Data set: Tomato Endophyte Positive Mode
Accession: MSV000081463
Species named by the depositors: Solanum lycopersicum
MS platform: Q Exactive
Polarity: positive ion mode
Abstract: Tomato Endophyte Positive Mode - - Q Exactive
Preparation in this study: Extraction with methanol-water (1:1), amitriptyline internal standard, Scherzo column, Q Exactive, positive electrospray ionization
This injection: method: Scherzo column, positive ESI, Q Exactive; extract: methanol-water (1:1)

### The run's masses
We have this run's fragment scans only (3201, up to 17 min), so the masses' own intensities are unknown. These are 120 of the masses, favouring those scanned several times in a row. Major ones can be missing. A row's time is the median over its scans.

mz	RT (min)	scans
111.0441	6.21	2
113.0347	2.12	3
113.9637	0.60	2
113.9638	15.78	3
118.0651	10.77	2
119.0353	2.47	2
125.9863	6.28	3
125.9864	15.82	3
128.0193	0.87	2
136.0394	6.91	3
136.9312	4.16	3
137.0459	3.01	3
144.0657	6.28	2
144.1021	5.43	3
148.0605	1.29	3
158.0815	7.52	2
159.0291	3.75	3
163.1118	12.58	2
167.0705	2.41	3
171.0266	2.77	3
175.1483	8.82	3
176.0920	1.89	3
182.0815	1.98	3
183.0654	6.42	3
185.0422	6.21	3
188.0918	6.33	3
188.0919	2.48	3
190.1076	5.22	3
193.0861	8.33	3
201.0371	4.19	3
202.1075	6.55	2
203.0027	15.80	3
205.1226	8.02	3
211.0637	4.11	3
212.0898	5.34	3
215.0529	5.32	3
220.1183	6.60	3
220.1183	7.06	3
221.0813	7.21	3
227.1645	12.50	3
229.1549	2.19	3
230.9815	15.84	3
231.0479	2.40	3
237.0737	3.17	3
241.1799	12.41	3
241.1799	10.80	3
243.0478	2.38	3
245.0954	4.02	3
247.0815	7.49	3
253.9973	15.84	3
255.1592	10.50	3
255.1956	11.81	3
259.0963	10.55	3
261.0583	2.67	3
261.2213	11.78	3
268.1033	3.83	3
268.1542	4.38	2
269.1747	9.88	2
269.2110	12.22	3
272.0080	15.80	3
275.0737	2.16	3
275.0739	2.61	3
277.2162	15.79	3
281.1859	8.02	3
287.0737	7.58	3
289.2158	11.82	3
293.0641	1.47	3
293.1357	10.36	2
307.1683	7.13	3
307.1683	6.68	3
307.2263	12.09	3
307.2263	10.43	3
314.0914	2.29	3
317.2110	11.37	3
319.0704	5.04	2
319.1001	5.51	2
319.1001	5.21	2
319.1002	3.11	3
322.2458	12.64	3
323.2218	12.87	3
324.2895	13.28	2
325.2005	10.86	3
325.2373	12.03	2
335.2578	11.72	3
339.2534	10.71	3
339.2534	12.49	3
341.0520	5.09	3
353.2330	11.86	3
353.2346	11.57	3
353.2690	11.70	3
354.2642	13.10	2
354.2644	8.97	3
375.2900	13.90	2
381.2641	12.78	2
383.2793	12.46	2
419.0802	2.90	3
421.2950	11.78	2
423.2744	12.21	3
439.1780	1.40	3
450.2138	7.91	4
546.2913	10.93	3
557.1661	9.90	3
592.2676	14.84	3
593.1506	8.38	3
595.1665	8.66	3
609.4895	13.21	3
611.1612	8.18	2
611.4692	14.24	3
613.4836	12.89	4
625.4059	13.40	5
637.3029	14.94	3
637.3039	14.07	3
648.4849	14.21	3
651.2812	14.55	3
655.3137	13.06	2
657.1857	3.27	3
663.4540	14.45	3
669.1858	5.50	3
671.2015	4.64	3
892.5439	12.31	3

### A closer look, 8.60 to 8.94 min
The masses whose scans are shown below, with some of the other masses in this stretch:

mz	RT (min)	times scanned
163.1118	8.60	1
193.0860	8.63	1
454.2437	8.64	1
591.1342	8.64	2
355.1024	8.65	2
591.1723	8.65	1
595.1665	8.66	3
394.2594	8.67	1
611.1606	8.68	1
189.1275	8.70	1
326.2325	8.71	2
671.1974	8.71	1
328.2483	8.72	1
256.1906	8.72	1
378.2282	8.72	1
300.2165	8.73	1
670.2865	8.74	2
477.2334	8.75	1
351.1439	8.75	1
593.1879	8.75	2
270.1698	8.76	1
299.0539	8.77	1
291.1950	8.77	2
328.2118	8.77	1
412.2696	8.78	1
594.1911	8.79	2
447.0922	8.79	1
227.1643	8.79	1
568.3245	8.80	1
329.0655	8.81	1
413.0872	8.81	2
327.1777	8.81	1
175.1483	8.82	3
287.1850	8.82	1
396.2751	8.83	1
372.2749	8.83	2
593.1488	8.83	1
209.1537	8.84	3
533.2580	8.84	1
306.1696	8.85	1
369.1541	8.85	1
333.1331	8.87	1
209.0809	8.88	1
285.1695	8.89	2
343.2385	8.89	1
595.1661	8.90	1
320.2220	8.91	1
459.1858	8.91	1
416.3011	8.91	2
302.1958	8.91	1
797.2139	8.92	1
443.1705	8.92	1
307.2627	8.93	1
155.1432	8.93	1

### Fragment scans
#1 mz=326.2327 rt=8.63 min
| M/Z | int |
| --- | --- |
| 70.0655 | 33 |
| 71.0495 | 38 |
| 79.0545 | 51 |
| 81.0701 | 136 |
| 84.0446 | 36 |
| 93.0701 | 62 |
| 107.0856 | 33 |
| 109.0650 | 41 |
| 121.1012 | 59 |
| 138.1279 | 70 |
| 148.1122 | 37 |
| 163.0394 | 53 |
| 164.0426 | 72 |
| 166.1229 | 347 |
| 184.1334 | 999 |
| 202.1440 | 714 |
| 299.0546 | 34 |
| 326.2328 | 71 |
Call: Composition C18H32NO4+; not identified further.
Peak assignments:
- 79.0545 C6H7+
- 81.0701 C6H9+
- 93.0701 C7H9+
- 109.0650 C7H9O+
- 138.1279 C9H16N+
- 163.0394 C9H7O3+
- 166.1229 C10H16NO+
- 184.1334 C10H18NO2+
- 202.1440 C10H20NO3+
- 326.2328 C18H32NO4+ (precursor)

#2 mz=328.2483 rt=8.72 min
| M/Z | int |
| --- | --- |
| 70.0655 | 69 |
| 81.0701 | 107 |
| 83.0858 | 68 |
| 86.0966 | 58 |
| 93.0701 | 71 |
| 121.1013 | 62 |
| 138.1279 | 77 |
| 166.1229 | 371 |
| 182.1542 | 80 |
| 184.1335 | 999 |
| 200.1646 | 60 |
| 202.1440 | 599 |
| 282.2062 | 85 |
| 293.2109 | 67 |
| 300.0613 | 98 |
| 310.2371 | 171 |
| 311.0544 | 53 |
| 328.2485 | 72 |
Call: C18H34NO4+; most likely C18H33NO4 as [M+H]+. No structure assigned.
Peak assignments:
- 70.0655 C4H8N+
- 81.0701 C6H9+
- 83.0858 C6H11+
- 86.0966 C5H12N+
- 93.0701 C7H9+
- 138.1279 C9H16N+
- 166.1229 C10H16NO+
- 182.1542 C11H20NO+
- 184.1335 C10H18NO2+
- 200.1646 C11H22NO2+
- 202.1440 C10H20NO3+
- 282.2062 C16H28NO3+
- 293.2109 C18H29O3+
- 310.2371 C18H32NO3+
- 328.2485 C18H34NO4+ (precursor)

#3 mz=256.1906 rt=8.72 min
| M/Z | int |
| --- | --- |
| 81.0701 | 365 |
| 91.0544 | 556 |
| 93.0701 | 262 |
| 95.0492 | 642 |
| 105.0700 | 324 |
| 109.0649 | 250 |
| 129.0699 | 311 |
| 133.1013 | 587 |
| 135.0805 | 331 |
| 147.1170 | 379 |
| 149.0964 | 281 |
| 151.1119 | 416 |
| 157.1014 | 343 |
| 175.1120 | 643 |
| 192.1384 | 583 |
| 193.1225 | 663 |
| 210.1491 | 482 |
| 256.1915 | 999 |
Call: Composition C14H26NO3+; not identified further.
Peak assignments:
- 81.0701 C6H9+
- 91.0544 C7H7+
- 93.0701 C7H9+
- 95.0492 C6H7O+
- 105.0700 C8H9+
- 109.0649 C7H9O+
- 129.0699 C10H9+
- 133.1013 C10H13+
- 135.0805 C9H11O+
- 147.1170 C11H15+
- 151.1119 C10H15O+
- 157.1014 C12H13+
- 175.1120 C12H15O+
- 192.1384 C12H18NO+
- 193.1225 C12H17O2+
- 210.1491 C12H20NO2+
- 256.1915 C14H26NO3+ (precursor)

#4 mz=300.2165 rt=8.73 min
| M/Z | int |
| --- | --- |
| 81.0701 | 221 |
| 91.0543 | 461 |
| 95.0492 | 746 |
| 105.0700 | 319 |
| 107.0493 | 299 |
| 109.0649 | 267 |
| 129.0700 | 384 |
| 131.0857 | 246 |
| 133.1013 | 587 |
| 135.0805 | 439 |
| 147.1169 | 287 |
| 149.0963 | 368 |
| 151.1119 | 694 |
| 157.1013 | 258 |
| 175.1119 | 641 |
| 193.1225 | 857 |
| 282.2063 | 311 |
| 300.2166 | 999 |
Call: Formula C16H29NO4 ([M+H]+), rings plus double bonds: 3. No structure assigned.
Peak assignments:
- 81.0701 C6H9+
- 91.0543 C7H7+
- 95.0492 C6H7O+
- 105.0700 C8H9+
- 107.0493 C7H7O+
- 109.0649 C7H9O+
- 129.0700 C10H9+
- 131.0857 C10H11+
- 133.1013 C10H13+
- 135.0805 C9H11O+
- 147.1169 C11H15+
- 149.0963 C10H13O+
- 151.1119 C10H15O+
- 157.1013 C12H13+
- 282.2063 C16H28NO3+
- 300.2166 C16H30NO4+ (precursor)

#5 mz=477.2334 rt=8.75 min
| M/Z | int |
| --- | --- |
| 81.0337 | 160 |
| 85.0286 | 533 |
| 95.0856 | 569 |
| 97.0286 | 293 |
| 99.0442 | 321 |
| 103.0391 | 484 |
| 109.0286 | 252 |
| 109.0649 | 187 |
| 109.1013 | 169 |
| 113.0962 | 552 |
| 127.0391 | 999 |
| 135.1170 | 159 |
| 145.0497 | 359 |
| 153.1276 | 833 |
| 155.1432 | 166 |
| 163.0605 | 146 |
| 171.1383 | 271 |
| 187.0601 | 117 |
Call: Composition C22H37O11+; not identified further.
Peak assignments:
- 81.0337 C5H5O+
- 85.0286 C4H5O2+
- 95.0856 C7H11+
- 97.0286 C5H5O2+
- 99.0442 C5H7O2+
- 103.0391 C4H7O3+
- 109.0286 C6H5O2+
- 109.0649 C7H9O+
- 109.1013 C8H13+
- 113.0962 C7H13O+
- 127.0391 C6H7O3+
- 135.1170 C10H15+
- 145.0497 C6H9O4+
- 153.1276 C10H17O+
- 155.1432 C10H19O+
- 163.0605 C6H11O5+
- 171.1383 C10H19O2+
- 187.0601 C8H11O5+

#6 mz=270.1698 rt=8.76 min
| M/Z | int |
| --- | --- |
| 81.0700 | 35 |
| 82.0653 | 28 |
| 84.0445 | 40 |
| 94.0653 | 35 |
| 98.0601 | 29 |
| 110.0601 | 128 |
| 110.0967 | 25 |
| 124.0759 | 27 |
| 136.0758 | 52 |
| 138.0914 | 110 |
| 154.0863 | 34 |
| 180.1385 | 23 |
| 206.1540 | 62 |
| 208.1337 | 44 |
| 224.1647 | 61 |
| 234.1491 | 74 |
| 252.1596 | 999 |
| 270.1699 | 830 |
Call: Composition C14H24NO4+; not identified further.
Structure candidates for C14H23NO4 [M+H]+, most likely first:
- O=C(O)CCCCCCCC(=O)C=CC=NCCO 0.10
- other 0.90
Peak assignments:
- 110.0601 C6H8NO+
- 136.0758 C8H10NO+
- 138.0914 C8H12NO+
- 206.1540 C13H20NO+
- 208.1337 C12H18NO2+
- 224.1647 C13H22NO2+
- 234.1491 C14H20NO2+
- 252.1596 C14H22NO3+
- 270.1699 C14H24NO4+ (precursor)

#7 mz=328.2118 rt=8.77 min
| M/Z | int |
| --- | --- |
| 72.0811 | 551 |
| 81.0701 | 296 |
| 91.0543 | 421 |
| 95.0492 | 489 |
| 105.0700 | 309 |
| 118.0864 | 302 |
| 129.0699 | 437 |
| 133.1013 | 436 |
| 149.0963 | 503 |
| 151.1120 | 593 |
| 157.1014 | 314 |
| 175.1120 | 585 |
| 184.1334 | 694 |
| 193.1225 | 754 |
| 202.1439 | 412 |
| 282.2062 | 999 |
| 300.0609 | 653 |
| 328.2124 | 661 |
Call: Composition C17H30NO5+; not identified further.
Peak assignments:
- 72.0811 C4H10N+
- 81.0701 C6H9+
- 91.0543 C7H7+
- 95.0492 C6H7O+
- 105.0700 C8H9+
- 118.0864 C5H12NO2+
- 129.0699 C10H9+
- 133.1013 C10H13+
- 149.0963 C10H13O+
- 151.1120 C10H15O+
- 157.1014 C12H13+
- 175.1120 C12H15O+
- 184.1334 C10H18NO2+
- 193.1225 C12H17O2+
- 202.1439 C10H20NO3+
- 282.2062 C16H28NO3+
- 328.2124 C17H30NO5+ (precursor)

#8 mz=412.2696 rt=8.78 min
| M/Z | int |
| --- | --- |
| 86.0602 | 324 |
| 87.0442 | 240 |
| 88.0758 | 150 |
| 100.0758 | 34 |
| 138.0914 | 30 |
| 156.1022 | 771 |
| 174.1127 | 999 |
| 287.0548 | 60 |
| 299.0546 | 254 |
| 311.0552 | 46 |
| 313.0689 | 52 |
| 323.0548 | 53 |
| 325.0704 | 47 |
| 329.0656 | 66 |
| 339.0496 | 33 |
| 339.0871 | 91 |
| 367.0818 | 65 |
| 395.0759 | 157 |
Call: Tentative composition C22H38NO6+.
Peak assignments:
- 86.0602 C4H8NO+
- 87.0442 C4H7O2+
- 88.0758 C4H10NO+
- 156.1022 C8H14NO2+
- 174.1127 C8H16NO3+

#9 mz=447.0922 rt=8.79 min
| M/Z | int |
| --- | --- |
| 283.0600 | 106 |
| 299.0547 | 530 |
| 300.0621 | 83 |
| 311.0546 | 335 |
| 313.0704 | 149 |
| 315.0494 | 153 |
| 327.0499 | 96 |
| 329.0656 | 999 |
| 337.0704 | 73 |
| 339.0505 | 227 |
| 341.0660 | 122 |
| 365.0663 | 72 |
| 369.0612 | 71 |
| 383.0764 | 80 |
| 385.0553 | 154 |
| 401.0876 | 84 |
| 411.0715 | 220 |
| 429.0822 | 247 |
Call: C21H19O11+; most likely C21H18O11 as [M+H]+. No structure assigned.
Structure candidates for C21H18O11 [M+H]+, most likely first:
- O=C1C(c2c(O)cc(O)c3c(=O)cc(-c4ccc(O)c(O)c4)oc23)OC(CO)C(O)C1O (in silico) 0.05
- O=C1C(O)C(CO)OC(c2c(O)cc3oc(-c4ccc(O)c(O)c4)cc(=O)c3c2O)C1O 0.05
- other 0.90
Peak assignments:
- 283.0600 C16H11O5+
- 299.0547 C16H11O6+
- 311.0546 C17H11O6+
- 313.0704 C17H13O6+
- 315.0494 C16H11O7+
- 327.0499 C17H11O7+
- 329.0656 C17H13O7+
- 337.0704 C19H13O6+
- 339.0505 C18H11O7+
- 341.0660 C18H13O7+
- 365.0663 C20H13O7+
- 369.0612 C19H13O8+
- 383.0764 C20H15O8+
- 385.0553 C19H13O9+
- 401.0876 C20H17O9+
- 411.0715 C21H15O9+
- 429.0822 C21H17O10+

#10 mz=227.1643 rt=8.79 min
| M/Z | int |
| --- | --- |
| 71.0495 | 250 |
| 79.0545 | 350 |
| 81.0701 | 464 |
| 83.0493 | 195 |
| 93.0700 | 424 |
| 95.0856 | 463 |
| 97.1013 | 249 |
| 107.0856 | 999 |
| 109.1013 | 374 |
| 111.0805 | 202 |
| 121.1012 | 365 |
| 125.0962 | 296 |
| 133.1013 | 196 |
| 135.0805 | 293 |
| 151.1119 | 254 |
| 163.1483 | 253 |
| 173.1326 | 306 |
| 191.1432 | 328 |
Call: Composition C13H23O3+; not identified further.
Peak assignments:
- 71.0495 C4H7O+
- 79.0545 C6H7+
- 81.0701 C6H9+
- 83.0493 C5H7O+
- 93.0700 C7H9+
- 95.0856 C7H11+
- 97.1013 C7H13+
- 107.0856 C8H11+
- 109.1013 C8H13+
- 111.0805 C7H11O+
- 125.0962 C8H13O+
- 133.1013 C10H13+
- 151.1119 C10H15O+
- 163.1483 C12H19+
- 173.1326 C13H17+
- 191.1432 C13H19O+

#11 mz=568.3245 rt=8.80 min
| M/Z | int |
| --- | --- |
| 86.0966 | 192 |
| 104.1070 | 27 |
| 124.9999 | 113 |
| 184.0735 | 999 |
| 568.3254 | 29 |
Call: A weak lead: PC 18:1;O2, C26H50NO10P, [M+H]+.
Peak assignments:
- 86.0966 C5H12N+
- 124.9999 C2H6O4P+
- 184.0735 C5H15NO4P+
- 568.3254 C26H51NO10P+ (precursor)

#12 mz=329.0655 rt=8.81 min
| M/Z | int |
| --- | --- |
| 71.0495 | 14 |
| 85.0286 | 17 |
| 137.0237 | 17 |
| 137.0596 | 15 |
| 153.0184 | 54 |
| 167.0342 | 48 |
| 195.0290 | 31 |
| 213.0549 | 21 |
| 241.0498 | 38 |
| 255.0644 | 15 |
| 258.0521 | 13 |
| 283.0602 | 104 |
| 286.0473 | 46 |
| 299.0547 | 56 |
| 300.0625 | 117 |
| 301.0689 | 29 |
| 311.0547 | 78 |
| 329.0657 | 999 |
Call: Composition C17H13O7+; not identified further.
Peak assignments:
- 85.0286 C4H5O2+
- 137.0237 C7H5O3+
- 153.0184 C7H5O4+
- 167.0342 C8H7O4+
- 195.0290 C9H7O5+
- 213.0549 C13H9O3+
- 241.0498 C14H9O4+
- 255.0644 C15H11O4+
- 258.0521 C14H10O5+•
- 283.0602 C16H11O5+
- 286.0473 C15H10O6+•
- 299.0547 C16H11O6+
- 300.0625 C16H12O6+•
- 311.0547 C17H11O6+
- 329.0657 C17H13O7+ (precursor)

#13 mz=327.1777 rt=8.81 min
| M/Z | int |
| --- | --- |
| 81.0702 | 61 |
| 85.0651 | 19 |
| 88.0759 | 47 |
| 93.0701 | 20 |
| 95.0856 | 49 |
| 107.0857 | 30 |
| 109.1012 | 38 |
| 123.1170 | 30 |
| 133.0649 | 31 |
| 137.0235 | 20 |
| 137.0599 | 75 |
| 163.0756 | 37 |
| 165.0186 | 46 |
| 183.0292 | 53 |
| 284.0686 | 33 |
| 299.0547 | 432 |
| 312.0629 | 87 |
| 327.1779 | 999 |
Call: Low-mass fragments fit 123.1170 C9H15+, 109.1012 C8H13+, 107.0857 C8H11+, 95.0856 C7H11+, 88.0759 C4H10NO+, 81.0702 C6H9+.

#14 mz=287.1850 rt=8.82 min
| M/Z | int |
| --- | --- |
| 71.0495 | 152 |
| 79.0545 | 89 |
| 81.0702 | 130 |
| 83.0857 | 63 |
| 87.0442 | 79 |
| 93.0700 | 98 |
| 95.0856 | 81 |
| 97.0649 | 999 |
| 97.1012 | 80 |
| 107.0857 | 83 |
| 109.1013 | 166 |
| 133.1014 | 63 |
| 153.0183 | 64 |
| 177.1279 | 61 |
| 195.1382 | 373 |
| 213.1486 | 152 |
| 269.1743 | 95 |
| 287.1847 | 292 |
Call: Composition C15H27O5+; not identified further.
Peak assignments:
- 71.0495 C4H7O+
- 79.0545 C6H7+
- 81.0702 C6H9+
- 83.0857 C6H11+
- 87.0442 C4H7O2+
- 93.0700 C7H9+
- 95.0856 C7H11+
- 97.0649 C6H9O+
- 97.1012 C7H13+
- 107.0857 C8H11+
- 109.1013 C8H13+
- 133.1014 C10H13+
- 177.1279 C12H17O+
- 195.1382 C12H19O2+
- 213.1486 C12H21O3+
- 269.1743 C15H25O4+
- 287.1847 C15H27O5+ (precursor)

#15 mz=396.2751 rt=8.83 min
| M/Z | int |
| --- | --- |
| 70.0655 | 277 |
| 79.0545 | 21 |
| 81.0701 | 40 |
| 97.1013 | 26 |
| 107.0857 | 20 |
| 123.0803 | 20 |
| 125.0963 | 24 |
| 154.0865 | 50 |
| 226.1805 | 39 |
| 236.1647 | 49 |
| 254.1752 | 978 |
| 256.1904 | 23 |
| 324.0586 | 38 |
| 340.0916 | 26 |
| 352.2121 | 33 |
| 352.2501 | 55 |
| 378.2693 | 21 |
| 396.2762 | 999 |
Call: Tentative composition C22H38NO5+.
Peak assignments:
- 70.0655 C4H8N+
- 81.0701 C6H9+
- 154.0865 C8H12NO2+
- 226.1805 C13H24NO2+
- 236.1647 C14H22NO2+
- 254.1752 C14H24NO3+
- 352.2501 C20H34NO4+
- 396.2762 C22H38NO5+ (precursor)

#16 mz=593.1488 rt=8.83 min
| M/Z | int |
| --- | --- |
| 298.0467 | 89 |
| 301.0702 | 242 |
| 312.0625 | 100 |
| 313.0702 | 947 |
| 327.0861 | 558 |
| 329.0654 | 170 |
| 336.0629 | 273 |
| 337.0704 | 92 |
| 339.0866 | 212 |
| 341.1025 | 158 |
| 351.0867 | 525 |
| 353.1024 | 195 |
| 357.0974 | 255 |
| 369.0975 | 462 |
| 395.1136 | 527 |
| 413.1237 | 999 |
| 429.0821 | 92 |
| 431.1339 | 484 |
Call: Tentative composition C27H29O15+. This scan alone may not settle the call.
Peak assignments:
- 301.0702 C16H13O6+
- 313.0702 C17H13O6+
- 327.0861 C18H15O6+
- 329.0654 C17H13O7+
- 336.0629 C19H12O6+•
- 337.0704 C19H13O6+
- 339.0866 C19H15O6+
- 341.1025 C19H17O6+
- 351.0867 C20H15O6+
- 353.1024 C20H17O6+
- 357.0974 C19H17O7+
- 369.0975 C20H17O7+
- 395.1136 C22H19O7+
- 413.1237 C22H21O8+
- 429.0821 C21H17O10+
- 431.1339 C22H23O9+

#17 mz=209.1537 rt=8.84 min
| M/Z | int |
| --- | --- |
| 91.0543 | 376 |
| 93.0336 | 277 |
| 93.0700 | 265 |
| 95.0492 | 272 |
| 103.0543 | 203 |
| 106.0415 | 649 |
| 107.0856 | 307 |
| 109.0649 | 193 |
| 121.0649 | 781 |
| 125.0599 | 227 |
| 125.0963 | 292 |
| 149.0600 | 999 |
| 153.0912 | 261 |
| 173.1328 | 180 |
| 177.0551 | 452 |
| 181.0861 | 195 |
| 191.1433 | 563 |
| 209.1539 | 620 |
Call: C13H21O2+; most likely C13H20O2 as [M+H]+. No structure assigned.
Structure candidates for C13H20O2 [M+H]+, most likely first:
- CC(=O)C=CC12OC1(C)CCCC2(C)C 0.10
- hydroxy-beta-ionone, CC(=O)C=CC1=C(C)CC(O)CC1(C)C 0.06
- other 0.84
Peak assignments:
- 91.0543 C7H7+
- 93.0336 C6H5O+
- 93.0700 C7H9+
- 95.0492 C6H7O+
- 103.0543 C8H7+
- 106.0415 C7H6O+•
- 107.0856 C8H11+
- 109.0649 C7H9O+
- 121.0649 C8H9O+
- 125.0599 C7H9O2+
- 125.0963 C8H13O+
- 153.0912 C9H13O2+
- 173.1328 C13H17+
- 191.1433 C13H19O+
- 209.1539 C13H21O2+ (precursor)

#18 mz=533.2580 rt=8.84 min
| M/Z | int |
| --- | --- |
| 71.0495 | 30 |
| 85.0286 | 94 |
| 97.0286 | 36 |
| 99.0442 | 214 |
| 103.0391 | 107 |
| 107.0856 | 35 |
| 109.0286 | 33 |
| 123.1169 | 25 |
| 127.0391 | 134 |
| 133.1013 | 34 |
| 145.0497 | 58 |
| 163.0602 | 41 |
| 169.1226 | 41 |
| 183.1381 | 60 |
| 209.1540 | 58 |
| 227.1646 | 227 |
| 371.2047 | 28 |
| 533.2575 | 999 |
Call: Composition C25H41O12+; not identified further.
Peak assignments:
- 71.0495 C4H7O+
- 85.0286 C4H5O2+
- 97.0286 C5H5O2+
- 99.0442 C5H7O2+
- 103.0391 C4H7O3+
- 107.0856 C8H11+
- 109.0286 C6H5O2+
- 123.1169 C9H15+
- 127.0391 C6H7O3+
- 133.1013 C10H13+
- 145.0497 C6H9O4+
- 163.0602 C6H11O5+
- 169.1226 C10H17O2+
- 183.1381 C11H19O2+
- 209.1540 C13H21O2+
- 227.1646 C13H23O3+
- 533.2575 C25H41O12+ (precursor)

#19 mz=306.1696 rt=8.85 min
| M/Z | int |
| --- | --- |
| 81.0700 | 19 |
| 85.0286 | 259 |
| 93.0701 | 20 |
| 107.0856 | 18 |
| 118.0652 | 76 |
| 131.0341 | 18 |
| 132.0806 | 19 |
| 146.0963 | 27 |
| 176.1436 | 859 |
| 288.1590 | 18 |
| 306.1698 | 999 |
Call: Composition C17H24NO4+; not identified further.
Peak assignments:
- 85.0286 C4H5O2+
- 118.0652 C8H8N+
- 176.1436 C12H18N+
- 306.1698 C17H24NO4+ (precursor)

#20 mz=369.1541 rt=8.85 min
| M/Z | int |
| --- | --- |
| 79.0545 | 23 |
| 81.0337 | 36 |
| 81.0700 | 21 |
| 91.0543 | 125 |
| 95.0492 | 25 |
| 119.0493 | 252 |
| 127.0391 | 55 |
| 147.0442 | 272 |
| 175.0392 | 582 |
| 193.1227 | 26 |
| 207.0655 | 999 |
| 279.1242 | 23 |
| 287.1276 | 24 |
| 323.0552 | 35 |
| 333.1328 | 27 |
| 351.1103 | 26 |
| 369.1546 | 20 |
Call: C18H25O8+; most likely C18H24O8 as [M+H]+. No structure assigned. Class: Cinnamic acids and derivatives.
Peak assignments:
- 91.0543 C7H7+
- 119.0493 C8H7O+
- 127.0391 C6H7O3+
- 147.0442 C9H7O2+
- 175.0392 C10H7O3+
- 207.0655 C11H11O4+
- 369.1546 C18H25O8+ (precursor)

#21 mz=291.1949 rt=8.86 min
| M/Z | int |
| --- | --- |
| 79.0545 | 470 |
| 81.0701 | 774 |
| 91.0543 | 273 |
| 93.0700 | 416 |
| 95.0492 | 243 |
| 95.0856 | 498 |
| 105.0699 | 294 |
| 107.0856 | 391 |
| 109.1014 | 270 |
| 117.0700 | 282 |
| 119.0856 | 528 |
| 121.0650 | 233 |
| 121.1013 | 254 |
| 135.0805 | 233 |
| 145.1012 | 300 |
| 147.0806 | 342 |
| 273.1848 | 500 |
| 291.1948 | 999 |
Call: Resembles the [M+H-2H2O]+ spectrum of FA 18:2;O3 (m/z 293.2111); the precursor differs by -H2. (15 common, 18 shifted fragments) Ion formula C18H27O3+. Treat the relationship as a lead only.
Peak assignments:
- 79.0545 C6H7+
- 81.0701 C6H9+
- 91.0543 C7H7+
- 93.0700 C7H9+
- 95.0492 C6H7O+
- 95.0856 C7H11+
- 105.0699 C8H9+
- 107.0856 C8H11+
- 109.1014 C8H13+
- 117.0700 C9H9+
- 119.0856 C9H11+
- 121.0650 C8H9O+
- 135.0805 C9H11O+
- 145.1012 C11H13+
- 147.0806 C10H11O+
- 273.1848 C18H25O2+
- 291.1948 C18H27O3+ (precursor)

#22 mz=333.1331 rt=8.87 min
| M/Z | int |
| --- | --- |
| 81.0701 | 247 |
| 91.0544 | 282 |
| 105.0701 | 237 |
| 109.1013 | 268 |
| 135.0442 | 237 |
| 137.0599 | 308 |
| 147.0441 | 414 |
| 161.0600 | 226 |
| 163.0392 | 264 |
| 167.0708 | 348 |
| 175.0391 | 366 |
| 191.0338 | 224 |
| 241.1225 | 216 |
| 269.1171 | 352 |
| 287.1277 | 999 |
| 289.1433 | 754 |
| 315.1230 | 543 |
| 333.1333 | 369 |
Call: Composition C18H21O6+; not identified further.
Peak assignments:
- 81.0701 C6H9+
- 91.0544 C7H7+
- 105.0701 C8H9+
- 109.1013 C8H13+
- 135.0442 C8H7O2+
- 137.0599 C8H9O2+
- 147.0441 C9H7O2+
- 161.0600 C10H9O2+
- 163.0392 C9H7O3+
- 167.0708 C9H11O3+
- 175.0391 C10H7O3+
- 191.0338 C10H7O4+
- 241.1225 C16H17O2+
- 269.1171 C17H17O3+
- 287.1277 C17H19O4+
- 289.1433 C17H21O4+
- 315.1230 C18H19O5+
- 333.1333 C18H21O6+ (precursor)

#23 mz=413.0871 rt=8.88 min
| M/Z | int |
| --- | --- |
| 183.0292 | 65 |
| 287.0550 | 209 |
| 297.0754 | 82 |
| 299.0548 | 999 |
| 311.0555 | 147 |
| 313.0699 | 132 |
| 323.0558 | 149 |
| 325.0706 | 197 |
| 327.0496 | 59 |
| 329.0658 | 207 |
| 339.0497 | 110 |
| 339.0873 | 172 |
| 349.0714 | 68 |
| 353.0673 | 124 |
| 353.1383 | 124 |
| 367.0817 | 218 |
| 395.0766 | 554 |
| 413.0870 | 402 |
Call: Composition C21H17O9+; not identified further.
Peak assignments:
- 183.0292 C8H7O5+
- 287.0550 C15H11O6+
- 297.0754 C17H13O5+
- 299.0548 C16H11O6+
- 311.0555 C17H11O6+
- 313.0699 C17H13O6+
- 323.0558 C18H11O6+
- 325.0706 C18H13O6+
- 327.0496 C17H11O7+
- 329.0658 C17H13O7+
- 339.0497 C18H11O7+
- 339.0873 C19H15O6+
- 349.0714 C20H13O6+
- 353.0673 C19H13O7+
- 367.0817 C20H15O7+
- 395.0766 C21H15O8+
- 413.0870 C21H17O9+ (precursor)

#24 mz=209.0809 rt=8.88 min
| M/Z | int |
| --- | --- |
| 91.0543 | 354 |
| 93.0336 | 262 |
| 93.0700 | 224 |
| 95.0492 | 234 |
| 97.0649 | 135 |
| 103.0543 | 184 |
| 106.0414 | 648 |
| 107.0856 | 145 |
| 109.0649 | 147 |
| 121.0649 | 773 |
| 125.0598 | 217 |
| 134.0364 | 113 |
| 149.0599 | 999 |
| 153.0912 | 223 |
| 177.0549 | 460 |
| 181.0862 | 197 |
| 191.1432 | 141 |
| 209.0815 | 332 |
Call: Composition C11H13O4+; not identified further.
Peak assignments:
- 91.0543 C7H7+
- 93.0336 C6H5O+
- 93.0700 C7H9+
- 95.0492 C6H7O+
- 97.0649 C6H9O+
- 103.0543 C8H7+
- 106.0414 C7H6O+•
- 107.0856 C8H11+
- 109.0649 C7H9O+
- 121.0649 C8H9O+
- 125.0598 C7H9O2+
- 134.0364 C8H6O2+•
- 149.0599 C9H9O2+
- 153.0912 C9H13O2+
- 177.0549 C10H9O3+
- 181.0862 C10H13O3+
- 209.0815 C11H13O4+ (precursor)

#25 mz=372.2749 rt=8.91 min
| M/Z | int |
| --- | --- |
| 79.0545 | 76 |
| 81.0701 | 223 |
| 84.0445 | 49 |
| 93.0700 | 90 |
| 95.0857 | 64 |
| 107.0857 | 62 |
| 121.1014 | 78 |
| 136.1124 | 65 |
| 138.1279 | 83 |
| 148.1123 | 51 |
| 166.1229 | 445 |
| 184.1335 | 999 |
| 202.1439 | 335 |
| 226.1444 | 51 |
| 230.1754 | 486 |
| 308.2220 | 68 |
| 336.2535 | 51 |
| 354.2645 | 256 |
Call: C20H38NO5+; most likely C20H37NO5 as [M+H]+. No structure assigned.
Peak assignments:
- 79.0545 C6H7+
- 81.0701 C6H9+
- 84.0445 C4H6NO+
- 93.0700 C7H9+
- 95.0857 C7H11+
- 107.0857 C8H11+
- 136.1124 C9H14N+
- 138.1279 C9H16N+
- 148.1123 C10H14N+
- 166.1229 C10H16NO+
- 184.1335 C10H18NO2+
- 202.1439 C10H20NO3+
- 226.1444 C12H20NO3+
- 230.1754 C12H24NO3+
- 308.2220 C18H30NO3+
- 336.2535 C20H34NO3+
- 354.2645 C20H36NO4+

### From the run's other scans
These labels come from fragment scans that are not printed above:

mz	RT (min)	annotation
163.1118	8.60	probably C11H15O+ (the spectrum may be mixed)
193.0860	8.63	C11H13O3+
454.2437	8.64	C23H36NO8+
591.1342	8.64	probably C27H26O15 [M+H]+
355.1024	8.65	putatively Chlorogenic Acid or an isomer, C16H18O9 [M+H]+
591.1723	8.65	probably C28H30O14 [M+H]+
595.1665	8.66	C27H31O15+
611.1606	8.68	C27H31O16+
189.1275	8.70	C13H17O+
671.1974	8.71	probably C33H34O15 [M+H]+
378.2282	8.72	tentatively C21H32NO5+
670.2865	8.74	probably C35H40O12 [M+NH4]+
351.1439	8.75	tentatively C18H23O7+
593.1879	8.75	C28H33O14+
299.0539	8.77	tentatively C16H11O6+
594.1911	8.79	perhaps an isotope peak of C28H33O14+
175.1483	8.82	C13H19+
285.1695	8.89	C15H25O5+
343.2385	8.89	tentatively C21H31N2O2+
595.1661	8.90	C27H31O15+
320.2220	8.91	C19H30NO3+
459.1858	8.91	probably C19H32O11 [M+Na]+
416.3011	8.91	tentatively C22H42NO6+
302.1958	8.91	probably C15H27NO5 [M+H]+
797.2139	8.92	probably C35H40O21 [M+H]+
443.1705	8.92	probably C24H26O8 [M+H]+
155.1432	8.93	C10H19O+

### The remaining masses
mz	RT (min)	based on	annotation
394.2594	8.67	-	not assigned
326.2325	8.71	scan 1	C18H32NO4+
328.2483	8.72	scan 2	probably C18H33NO4 [M+H]+
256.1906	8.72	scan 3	C14H26NO3+
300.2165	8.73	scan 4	probably C16H29NO4 [M+H]+
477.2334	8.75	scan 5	C22H37O11+
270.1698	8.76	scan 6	C14H24NO4+
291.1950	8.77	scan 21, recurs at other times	C18H27O3+ (perhaps background, or a peak's tail)
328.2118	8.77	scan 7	C17H30NO5+
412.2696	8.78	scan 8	tentatively C22H38NO6+
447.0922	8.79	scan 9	probably C21H18O11 [M+H]+
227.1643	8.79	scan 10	C13H23O3+
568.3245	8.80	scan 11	tentatively PC 18:1;O2, C26H50NO10P [M+H]+
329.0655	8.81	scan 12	C17H13O7+
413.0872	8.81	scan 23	C21H17O9+
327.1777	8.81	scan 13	not assigned
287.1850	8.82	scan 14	C15H27O5+
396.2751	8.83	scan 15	tentatively C22H38NO5+
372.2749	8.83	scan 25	probably C20H37NO5 [M+H]+
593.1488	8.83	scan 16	tentatively C27H29O15+
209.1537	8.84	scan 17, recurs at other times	probably C13H20O2 [M+H]+ (perhaps background, or a peak's tail)
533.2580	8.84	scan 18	C25H41O12+
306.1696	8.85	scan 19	C17H24NO4+
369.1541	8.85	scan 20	probably C18H24O8 [M+H]+
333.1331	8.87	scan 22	C18H21O6+
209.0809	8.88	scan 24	C11H13O4+
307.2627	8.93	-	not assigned